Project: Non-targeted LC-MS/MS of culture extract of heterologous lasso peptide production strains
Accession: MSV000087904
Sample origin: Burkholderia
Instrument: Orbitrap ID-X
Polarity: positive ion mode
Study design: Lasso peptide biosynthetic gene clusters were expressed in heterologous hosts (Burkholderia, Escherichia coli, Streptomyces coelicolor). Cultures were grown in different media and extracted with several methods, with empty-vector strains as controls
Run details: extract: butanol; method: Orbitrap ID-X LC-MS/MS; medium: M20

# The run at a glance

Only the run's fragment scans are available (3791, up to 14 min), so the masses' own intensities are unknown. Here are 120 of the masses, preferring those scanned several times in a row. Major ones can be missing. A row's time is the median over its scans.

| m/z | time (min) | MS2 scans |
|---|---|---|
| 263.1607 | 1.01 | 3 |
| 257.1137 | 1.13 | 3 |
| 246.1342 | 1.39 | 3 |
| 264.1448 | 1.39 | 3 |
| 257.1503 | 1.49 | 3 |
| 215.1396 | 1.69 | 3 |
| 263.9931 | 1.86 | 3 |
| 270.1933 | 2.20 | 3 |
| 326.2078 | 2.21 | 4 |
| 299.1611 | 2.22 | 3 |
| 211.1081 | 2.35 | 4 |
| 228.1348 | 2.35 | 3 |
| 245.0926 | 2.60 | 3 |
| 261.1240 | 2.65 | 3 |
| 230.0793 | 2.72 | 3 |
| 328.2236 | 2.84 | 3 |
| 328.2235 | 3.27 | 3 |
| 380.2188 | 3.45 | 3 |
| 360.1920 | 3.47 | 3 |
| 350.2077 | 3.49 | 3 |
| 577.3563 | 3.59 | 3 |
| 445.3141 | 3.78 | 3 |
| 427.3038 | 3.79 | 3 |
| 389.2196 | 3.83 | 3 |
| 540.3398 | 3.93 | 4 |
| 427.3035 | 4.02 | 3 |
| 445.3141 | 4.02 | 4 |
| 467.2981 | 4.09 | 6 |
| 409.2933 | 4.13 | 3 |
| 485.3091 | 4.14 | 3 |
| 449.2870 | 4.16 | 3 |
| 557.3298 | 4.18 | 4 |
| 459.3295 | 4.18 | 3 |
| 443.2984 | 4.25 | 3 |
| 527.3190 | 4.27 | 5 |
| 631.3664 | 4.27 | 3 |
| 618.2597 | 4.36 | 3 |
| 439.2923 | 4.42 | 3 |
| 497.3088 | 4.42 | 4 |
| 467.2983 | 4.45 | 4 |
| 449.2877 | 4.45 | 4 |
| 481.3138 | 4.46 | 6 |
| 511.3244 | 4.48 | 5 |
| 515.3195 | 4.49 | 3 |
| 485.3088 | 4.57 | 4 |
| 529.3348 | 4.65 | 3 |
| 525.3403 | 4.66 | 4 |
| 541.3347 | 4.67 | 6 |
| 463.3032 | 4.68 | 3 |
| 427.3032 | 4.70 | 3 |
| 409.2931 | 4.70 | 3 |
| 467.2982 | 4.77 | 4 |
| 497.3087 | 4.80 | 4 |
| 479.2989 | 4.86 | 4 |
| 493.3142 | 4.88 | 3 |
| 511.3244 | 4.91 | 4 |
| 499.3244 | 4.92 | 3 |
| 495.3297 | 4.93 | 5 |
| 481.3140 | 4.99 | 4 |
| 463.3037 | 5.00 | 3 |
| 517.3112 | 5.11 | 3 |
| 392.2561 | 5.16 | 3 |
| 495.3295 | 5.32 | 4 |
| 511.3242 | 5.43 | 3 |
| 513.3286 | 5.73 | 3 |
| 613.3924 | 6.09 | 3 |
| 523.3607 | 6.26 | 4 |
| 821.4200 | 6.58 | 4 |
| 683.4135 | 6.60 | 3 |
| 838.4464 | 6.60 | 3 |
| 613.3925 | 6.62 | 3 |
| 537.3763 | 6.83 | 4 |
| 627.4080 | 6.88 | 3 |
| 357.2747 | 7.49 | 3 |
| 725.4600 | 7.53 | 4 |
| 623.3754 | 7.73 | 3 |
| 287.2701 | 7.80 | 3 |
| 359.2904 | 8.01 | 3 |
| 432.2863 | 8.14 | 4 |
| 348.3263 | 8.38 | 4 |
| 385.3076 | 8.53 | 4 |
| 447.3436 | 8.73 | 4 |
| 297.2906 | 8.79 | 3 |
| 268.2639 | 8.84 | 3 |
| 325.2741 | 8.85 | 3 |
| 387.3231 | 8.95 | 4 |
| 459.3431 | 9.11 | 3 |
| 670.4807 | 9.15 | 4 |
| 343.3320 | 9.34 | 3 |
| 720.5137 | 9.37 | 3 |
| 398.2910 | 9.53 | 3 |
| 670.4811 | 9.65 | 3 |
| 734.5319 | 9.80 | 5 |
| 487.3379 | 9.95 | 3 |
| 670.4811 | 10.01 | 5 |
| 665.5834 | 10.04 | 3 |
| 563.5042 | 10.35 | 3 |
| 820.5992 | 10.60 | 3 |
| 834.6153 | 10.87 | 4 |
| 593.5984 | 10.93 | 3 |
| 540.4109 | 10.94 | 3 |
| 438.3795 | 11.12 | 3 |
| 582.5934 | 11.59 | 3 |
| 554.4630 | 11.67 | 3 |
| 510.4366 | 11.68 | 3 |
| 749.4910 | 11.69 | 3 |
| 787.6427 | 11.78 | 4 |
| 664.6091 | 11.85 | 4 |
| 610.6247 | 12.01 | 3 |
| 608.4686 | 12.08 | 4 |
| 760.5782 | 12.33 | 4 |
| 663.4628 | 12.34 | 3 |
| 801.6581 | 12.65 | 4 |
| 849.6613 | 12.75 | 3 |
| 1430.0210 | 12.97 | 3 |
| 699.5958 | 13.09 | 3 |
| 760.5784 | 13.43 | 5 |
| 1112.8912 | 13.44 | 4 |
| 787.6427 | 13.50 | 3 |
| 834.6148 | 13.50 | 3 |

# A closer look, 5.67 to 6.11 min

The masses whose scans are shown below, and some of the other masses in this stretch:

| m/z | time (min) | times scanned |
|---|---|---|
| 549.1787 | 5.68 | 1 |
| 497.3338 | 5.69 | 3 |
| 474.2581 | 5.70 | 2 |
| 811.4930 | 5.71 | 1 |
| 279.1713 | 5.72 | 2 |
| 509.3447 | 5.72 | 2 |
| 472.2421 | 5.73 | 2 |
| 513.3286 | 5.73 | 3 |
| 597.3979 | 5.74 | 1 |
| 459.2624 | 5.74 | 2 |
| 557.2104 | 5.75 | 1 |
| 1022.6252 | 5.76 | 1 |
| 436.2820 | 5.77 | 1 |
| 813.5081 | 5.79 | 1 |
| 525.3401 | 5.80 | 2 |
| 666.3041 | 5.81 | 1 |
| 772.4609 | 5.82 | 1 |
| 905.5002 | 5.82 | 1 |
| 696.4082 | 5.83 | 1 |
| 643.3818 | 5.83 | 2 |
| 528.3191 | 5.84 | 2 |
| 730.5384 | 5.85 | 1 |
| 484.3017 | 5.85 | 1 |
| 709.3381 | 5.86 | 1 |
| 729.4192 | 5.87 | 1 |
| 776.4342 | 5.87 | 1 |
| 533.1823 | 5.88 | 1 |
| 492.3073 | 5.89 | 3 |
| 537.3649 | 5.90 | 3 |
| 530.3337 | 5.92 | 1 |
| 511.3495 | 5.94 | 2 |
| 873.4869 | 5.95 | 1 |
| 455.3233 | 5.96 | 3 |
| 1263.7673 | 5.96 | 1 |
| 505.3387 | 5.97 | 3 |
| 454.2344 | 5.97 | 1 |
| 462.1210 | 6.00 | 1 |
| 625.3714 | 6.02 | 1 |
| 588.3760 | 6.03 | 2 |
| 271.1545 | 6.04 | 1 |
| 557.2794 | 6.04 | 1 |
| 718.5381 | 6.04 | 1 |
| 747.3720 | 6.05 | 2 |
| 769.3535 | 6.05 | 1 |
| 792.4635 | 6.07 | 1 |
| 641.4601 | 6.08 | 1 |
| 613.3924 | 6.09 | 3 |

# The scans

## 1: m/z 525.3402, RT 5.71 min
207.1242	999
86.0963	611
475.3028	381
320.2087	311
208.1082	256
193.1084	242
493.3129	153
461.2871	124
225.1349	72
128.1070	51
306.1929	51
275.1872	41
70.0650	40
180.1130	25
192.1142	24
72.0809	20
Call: Mass differences fit CH4O to 493.3129. Low-mass fragments fit 128.1070 C7H14NO+, 86.0963 C5H12N+.

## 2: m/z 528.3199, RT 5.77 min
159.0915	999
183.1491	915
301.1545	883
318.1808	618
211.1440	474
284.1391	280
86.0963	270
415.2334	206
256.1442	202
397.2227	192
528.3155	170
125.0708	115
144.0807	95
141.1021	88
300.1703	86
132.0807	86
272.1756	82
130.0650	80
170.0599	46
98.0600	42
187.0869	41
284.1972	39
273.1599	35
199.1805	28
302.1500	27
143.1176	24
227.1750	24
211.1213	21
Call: Ion C28H42N5O5+, likely [M+H]+ of C28H41N5O5; structure open. This scan alone may not settle the call. Estimated probability 0.88.
Assigned peaks: m/z 528.3155 precursor; m/z 415.2334 C22H31N4O4+ (loss of C6H11NO); m/z 397.2227 C22H29N4O3+ (loss of C6H13NO2); m/z 318.1808 C17H24N3O3+; m/z 301.1545 C17H21N2O3+; m/z 300.1703 C17H22N3O2+; m/z 284.1391 C16H18N3O2+; m/z 272.1756 C16H22N3O+; m/z 256.1442 C15H18N3O+; m/z 211.1440 C11H19N2O2+; m/z 187.0869 C11H11N2O+; m/z 183.1491 C10H19N2O+; m/z 170.0599 C11H8NO+; m/z 159.0915 C10H11N2+; m/z 144.0807 C10H10N+; m/z 141.1021 C7H13N2O+; m/z 132.0807 C9H10N+; m/z 130.0650 C9H8N+; m/z 125.0708 C6H9N2O+; m/z 98.0600 C5H8NO+; m/z 86.0963 C5H12N+

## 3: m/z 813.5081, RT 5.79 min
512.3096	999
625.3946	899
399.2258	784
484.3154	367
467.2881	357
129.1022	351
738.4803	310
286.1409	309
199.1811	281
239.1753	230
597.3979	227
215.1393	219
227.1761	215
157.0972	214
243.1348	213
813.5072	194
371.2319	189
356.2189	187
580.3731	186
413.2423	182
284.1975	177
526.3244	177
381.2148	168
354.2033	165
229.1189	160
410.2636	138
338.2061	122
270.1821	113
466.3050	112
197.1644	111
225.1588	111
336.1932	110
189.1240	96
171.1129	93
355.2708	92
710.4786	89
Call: Low-mass fragments fit 171.1129 C8H15N2O2+, 157.0972 C7H13N2O2+, 129.1022 C6H13N2O+.

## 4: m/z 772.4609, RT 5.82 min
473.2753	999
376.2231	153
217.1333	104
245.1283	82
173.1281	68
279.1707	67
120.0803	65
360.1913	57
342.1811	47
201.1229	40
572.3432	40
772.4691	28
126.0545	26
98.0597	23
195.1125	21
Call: Ion C39H62N7O9+, likely [M+H]+ of C39H61N7O9; structure open. Estimated probability 0.89.
Assigned peaks: m/z 772.4691 precursor; m/z 360.1913 C19H26N3O4+; m/z 342.1811 C19H24N3O3+; m/z 279.1707 C15H23N2O3+; m/z 245.1283 C14H17N2O2+; m/z 217.1333 C13H17N2O+; m/z 201.1229 C9H17N2O3+; m/z 173.1281 C8H17N2O2+; m/z 120.0803 C8H10N+

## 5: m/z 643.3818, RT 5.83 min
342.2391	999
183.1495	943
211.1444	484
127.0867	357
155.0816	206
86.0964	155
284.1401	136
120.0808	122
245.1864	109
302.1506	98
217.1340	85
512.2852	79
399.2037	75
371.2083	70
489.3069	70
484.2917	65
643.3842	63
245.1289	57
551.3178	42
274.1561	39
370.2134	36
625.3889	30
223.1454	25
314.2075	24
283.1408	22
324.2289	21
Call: Tentatively CCC(C)C(NC(=O)C1CCCN1C(=O)C(Cc1ccccc1)NC(=O)C1CCCN1C(=O)CN)C(=O)NC(CC(C)C)C(=O)O or a related isomer (C33H50N6O7, [M+H]+). Estimated probability 0.51. Class: Polypeptides.
Assigned peaks: m/z 643.3842 precursor; m/z 551.3178 C26H43N6O7+ (loss of C7H8); m/z 512.2852 C27H38N5O5+ (loss of C6H13NO2); m/z 489.3069 C26H41N4O5+ (loss of C7H10N2O2); m/z 484.2917 C26H38N5O4+ (loss of C7H13NO3); m/z 399.2037 C21H27N4O4+; m/z 371.2083 C20H27N4O3+; m/z 342.2391 C17H32N3O4+; m/z 302.1506 C16H20N3O3+; m/z 284.1401 C16H18N3O2+; m/z 245.1864 C12H25N2O3+; m/z 245.1289 C14H17N2O2+; m/z 217.1340 C13H17N2O+; m/z 211.1444 C11H19N2O2+; m/z 183.1495 C10H19N2O+; m/z 155.0816 C7H11N2O2+; m/z 127.0867 C6H11N2O+; m/z 120.0808 C8H10N+; m/z 86.0964 C5H12N+
Chance of each structure for C33H50N6O7 [M+H]+: CCC(C)C(NC(=O)C1CCCN1C(=O)C(Cc1ccccc1)NC(=O)C1CCCN1C(=O)CN)C(=O)NC(CC(C)C)C(=O)O, p=18%; CCC(C)C(NC(=O)C(NC(=O)C1CCCN1C(=O)C(Cc1ccccc1)NC(=O)C1CCCN1C(=O)CN)C(C)CC)C(=O)O, p=10%; CC(C)CC(NC(=O)C(CC(C)C)NC(=O)C1CCCN1C(=O)C(Cc1ccccc1)NC(=O)C1CCCN1C(=O)CN)C(=O)O (in silico), p=3%; none of these, p=69%

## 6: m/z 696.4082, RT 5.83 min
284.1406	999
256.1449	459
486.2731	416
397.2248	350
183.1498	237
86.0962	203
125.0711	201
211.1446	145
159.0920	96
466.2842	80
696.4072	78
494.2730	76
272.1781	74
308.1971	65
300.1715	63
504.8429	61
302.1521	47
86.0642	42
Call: Low-mass fragments fit 159.0920 C10H11N2+, 125.0711 C6H9N2O+, 86.0962 C5H12N+. Tentative formulas, best first: C35H58N3O11+ 0.14.

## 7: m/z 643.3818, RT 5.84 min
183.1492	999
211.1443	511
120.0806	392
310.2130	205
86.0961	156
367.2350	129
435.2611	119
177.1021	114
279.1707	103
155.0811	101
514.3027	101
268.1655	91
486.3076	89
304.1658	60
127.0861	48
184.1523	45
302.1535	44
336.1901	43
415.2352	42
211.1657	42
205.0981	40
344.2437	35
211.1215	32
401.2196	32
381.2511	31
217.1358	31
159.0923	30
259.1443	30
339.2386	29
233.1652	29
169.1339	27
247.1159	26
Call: Ion C33H51N6O7+, likely [M+H]+ of C33H50N6O7; structure open. Estimated probability 0.97. Class: Polypeptides.
Assigned peaks: m/z 514.3027 C27H40N5O5+ (loss of C6H11NO2); m/z 486.3076 C26H40N5O4+ (loss of C7H11NO3); m/z 435.2611 C22H35N4O5+; m/z 367.2350 C18H31N4O4+; m/z 310.2130 C16H28N3O3+; m/z 304.1658 C16H22N3O3+; m/z 302.1535 C21H20NO+; m/z 279.1707 C15H23N2O3+; m/z 268.1655 C13H22N3O3+; m/z 211.1657 C9H19N6+; m/z 211.1443 C11H19N2O2+; m/z 205.0981 C11H13N2O2+; m/z 183.1492 C10H19N2O+; m/z 177.1021 C10H13N2O+; m/z 155.0811 C7H11N2O2+; m/z 127.0861 C6H11N2O+; m/z 120.0806 C8H10N+; m/z 86.0961 C5H12N+

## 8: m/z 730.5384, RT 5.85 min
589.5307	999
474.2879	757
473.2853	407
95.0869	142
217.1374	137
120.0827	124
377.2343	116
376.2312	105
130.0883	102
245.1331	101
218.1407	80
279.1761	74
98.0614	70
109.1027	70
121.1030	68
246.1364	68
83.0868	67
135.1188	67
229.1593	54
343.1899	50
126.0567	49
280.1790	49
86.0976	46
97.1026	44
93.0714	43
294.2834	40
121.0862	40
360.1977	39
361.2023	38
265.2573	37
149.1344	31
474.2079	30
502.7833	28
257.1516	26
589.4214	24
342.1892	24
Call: Tentative composition C40H77NO8P+. This spectrum alone may not be enough to confirm it. Much of the strong signal is not assigned to this ion.

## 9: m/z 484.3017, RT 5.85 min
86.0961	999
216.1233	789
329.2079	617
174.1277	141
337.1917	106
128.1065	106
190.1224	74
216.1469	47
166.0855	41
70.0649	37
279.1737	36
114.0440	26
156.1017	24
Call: Low-mass fragments fit 174.1277 C12H16N+, 86.0961 C5H12N+. Tentative formulas, best first: C24H42N3O7+ 0.12.

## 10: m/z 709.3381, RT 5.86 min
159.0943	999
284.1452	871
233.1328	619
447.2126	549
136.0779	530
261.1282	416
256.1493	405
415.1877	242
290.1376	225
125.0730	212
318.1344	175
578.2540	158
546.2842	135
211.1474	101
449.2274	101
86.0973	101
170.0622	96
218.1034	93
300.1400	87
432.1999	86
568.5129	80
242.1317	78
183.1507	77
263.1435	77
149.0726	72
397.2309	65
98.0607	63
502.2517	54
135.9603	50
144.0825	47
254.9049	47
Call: Tentative composition C36H49N6O7S+. Estimated probability 0.63.
Assigned peaks: m/z 502.2517 C30H36N3O2S+; m/z 397.2309 C24H33N2OS+; m/z 284.1452 C9H22N3O7+; m/z 261.1282 C19H17O+; m/z 242.1317 C11H20N3OS+; m/z 218.1034 C10H12N5O+; m/z 211.1474 C16H19+; m/z 159.0943 C7H15N2S+; m/z 98.0607 C5H8NO+; m/z 86.0973 C5H12N+

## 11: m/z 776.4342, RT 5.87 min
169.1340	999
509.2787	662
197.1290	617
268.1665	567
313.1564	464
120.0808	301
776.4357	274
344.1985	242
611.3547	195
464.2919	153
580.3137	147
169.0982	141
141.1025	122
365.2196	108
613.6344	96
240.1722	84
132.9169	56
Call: Ion C41H58N7O8+, likely [M+H]+ of C41H57N7O8; structure open. Estimated probability 0.74.
Assigned peaks: m/z 776.4357 precursor; m/z 611.3547 C32H47N6O6+ (loss of C9H11NO2); m/z 580.3137 C31H42N5O6+ (loss of C10H16N2O2); m/z 509.2787 C33H37N2O3+; m/z 464.2919 C28H38N3O3+; m/z 313.1564 C21H19N3+•; m/z 268.1665 C13H22N3O3+; m/z 197.1290 C10H17N2O2+; m/z 169.1340 C9H17N2O+; m/z 141.1025 C7H13N2O+; m/z 120.0808 C8H10N+

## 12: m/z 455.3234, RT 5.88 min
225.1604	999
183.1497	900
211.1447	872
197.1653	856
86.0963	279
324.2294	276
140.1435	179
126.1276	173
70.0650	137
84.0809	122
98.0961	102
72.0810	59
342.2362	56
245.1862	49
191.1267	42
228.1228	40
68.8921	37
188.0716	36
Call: Ion C23H43N4O5+, likely [M+H]+ of C23H42N4O5; structure open. Estimated probability 0.96.
Assigned peaks: m/z 245.1862 C12H25N2O3+; m/z 225.1604 C12H21N2O2+; m/z 211.1447 C11H19N2O2+; m/z 197.1653 C11H21N2O+; m/z 183.1497 C10H19N2O+; m/z 140.1435 C9H18N+; m/z 126.1276 C8H16N+; m/z 98.0961 C6H12N+; m/z 86.0963 C5H12N+; m/z 84.0809 C5H10N+; m/z 72.0810 C4H10N+; m/z 70.0650 C4H8N+

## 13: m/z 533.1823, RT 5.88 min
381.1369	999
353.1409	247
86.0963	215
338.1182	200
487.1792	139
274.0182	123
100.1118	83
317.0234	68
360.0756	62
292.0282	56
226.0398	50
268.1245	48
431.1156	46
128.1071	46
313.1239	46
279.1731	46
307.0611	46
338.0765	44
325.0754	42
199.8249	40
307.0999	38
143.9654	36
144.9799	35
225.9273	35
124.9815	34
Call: Low-mass fragments fit 100.1118 C6H14N+, 86.0963 C5H12N+.

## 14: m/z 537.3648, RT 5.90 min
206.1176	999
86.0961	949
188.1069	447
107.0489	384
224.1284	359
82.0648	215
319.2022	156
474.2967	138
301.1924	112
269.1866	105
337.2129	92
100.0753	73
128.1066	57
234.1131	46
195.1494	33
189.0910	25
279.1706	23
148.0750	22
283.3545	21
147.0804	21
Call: Low-mass fragments fit 86.0961 C5H12N+, 82.0648 C5H8N+. Tentative formulas, best first: C28H49N4O6+ 0.11.

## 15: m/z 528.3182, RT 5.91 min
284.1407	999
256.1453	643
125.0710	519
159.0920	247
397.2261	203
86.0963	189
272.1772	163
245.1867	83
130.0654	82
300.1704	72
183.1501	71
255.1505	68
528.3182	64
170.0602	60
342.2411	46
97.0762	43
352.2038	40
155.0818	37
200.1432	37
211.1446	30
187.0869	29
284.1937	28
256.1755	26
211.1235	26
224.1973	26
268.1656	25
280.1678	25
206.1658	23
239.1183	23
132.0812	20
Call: Ion C28H42N5O5+, likely [M+H]+ of C28H41N5O5; structure open. Estimated probability 0.98. Class: Polypeptides.
Assigned peaks: m/z 528.3182 precursor; m/z 300.1704 C17H22N3O2+; m/z 284.1407 C18H20O3+•; m/z 272.1772 C18H24O2+•; m/z 256.1453 C15H18N3O+; m/z 245.1867 C12H25N2O3+; m/z 183.1501 C10H19N2O+; m/z 170.0602 C11H8NO+; m/z 159.0920 C10H11N2+; m/z 130.0654 C9H8N+; m/z 125.0710 C6H9N2O+; m/z 97.0762 C5H9N2+; m/z 86.0963 C5H12N+

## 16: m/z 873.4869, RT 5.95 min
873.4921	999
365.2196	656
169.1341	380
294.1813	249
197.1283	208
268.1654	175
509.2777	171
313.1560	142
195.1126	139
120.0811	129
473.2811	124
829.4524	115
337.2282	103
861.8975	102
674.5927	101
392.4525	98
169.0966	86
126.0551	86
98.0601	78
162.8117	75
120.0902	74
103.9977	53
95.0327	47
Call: Low-mass fragments fit 169.1341 C9H17N2O+, 126.0551 C6H8NO2+, 120.0811 C8H10N+, 98.0601 C5H8NO+.

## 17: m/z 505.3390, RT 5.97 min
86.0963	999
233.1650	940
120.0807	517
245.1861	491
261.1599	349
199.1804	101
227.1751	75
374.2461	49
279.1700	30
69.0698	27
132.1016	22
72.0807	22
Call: Ion C27H45N4O5+, likely [M+H]+ of C27H44N4O5; structure open. Estimated probability 0.99.
Assigned peaks: m/z 261.1599 C15H21N2O2+; m/z 245.1861 C12H25N2O3+; m/z 233.1650 C14H21N2O+; m/z 227.1751 C12H23N2O2+; m/z 199.1804 C11H23N2O+; m/z 120.0807 C8H10N+; m/z 86.0963 C5H12N+

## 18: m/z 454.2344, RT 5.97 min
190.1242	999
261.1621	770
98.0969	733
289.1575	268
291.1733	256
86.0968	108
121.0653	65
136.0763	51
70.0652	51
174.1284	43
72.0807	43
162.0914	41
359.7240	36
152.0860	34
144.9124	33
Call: Low-mass fragments fit 136.0763 C8H10NO+, 121.0653 C8H9O+, 98.0969 C6H12N+, 86.0968 C5H12N+, 70.0652 C4H8N+.

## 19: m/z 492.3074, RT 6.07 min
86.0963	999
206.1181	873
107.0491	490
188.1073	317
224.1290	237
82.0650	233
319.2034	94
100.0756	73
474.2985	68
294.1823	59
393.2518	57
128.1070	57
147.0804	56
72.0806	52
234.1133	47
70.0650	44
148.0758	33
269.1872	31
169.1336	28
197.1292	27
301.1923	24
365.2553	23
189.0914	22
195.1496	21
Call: Tentative composition C26H42N3O6+. Estimated probability 0.51.
Assigned peaks: m/z 234.1133 C13H16NO3+; m/z 224.1290 C12H18NO3+; m/z 206.1181 C12H16NO2+; m/z 188.1073 C12H14NO+; m/z 147.0804 C10H11O+; m/z 128.1070 C7H14NO+; m/z 107.0491 C7H7O+; m/z 100.0756 C5H10NO+; m/z 86.0963 C5H12N+; m/z 82.0650 C5H8N+; m/z 72.0806 C4H10N+; m/z 70.0650 C4H8N+

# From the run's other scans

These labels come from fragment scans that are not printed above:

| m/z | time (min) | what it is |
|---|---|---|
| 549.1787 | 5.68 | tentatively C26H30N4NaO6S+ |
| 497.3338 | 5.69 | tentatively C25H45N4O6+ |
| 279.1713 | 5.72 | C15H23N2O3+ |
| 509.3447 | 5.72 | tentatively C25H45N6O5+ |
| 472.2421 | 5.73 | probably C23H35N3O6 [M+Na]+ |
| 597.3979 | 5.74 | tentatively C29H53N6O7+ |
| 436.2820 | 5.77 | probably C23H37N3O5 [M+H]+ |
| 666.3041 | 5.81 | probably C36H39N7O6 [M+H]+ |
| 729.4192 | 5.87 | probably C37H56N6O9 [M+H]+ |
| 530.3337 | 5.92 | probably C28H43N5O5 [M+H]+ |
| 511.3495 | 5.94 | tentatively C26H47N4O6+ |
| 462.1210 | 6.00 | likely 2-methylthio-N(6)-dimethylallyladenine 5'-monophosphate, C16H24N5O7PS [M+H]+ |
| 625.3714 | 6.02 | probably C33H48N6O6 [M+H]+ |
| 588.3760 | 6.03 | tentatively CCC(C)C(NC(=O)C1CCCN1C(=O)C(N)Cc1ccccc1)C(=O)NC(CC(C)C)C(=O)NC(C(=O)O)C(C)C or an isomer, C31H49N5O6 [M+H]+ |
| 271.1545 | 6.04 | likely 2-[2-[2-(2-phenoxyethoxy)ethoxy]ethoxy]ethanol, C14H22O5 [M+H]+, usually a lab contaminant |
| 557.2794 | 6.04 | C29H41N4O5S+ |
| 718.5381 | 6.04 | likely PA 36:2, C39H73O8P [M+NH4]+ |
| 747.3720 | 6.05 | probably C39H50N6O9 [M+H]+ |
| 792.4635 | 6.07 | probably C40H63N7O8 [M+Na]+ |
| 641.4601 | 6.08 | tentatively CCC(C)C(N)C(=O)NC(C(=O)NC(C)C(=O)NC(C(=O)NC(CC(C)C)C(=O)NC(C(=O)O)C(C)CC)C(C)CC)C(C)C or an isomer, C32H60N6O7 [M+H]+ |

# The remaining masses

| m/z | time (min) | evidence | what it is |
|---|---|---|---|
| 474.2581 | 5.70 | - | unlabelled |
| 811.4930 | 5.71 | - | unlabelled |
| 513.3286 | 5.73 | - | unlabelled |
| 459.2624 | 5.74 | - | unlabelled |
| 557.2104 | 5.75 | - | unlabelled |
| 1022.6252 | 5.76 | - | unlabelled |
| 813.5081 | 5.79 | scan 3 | unlabelled |
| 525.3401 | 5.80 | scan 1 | unlabelled |
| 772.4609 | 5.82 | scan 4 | probably C39H61N7O9 [M+H]+ |
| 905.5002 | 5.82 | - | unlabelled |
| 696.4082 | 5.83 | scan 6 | unlabelled |
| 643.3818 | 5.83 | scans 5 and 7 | tentatively CCC(C)C(NC(=O)C1CCCN1C(=O)C(Cc1ccccc1)NC(=O)C1CCCN1C(=O)CN)C(=O)NC(CC(C)C)C(=O)O or an isomer, C33H50N6O7 [M+H]+ |
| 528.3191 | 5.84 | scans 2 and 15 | probably C28H41N5O5 [M+H]+ |
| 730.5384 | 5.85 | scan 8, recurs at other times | tentatively C40H77NO8P+ (the spectrum may be mixed) (perhaps background, or a peak's tail) |
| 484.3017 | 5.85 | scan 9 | unlabelled |
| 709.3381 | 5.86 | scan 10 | tentatively C36H49N6O7S+ |
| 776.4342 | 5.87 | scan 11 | probably C41H57N7O8 [M+H]+ |
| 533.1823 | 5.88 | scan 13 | unlabelled |
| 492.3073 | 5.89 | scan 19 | tentatively C26H42N3O6+ |
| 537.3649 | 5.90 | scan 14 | unlabelled |
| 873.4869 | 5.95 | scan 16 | unlabelled |
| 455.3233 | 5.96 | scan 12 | probably C23H42N4O5 [M+H]+ |
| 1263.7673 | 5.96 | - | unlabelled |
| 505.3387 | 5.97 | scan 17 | probably C27H44N4O5 [M+H]+ |
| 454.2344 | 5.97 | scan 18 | unlabelled |
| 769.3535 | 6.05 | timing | probably [M+Na]+ of the molecule that gives 747.3720 (C39H50N6O9) |
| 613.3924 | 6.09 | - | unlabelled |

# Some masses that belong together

- At 6.05 min, 2 masses probably come from one molecule, C39H50N6O9: 747.3720 [M+H]+ and 769.3535 [M+Na]+.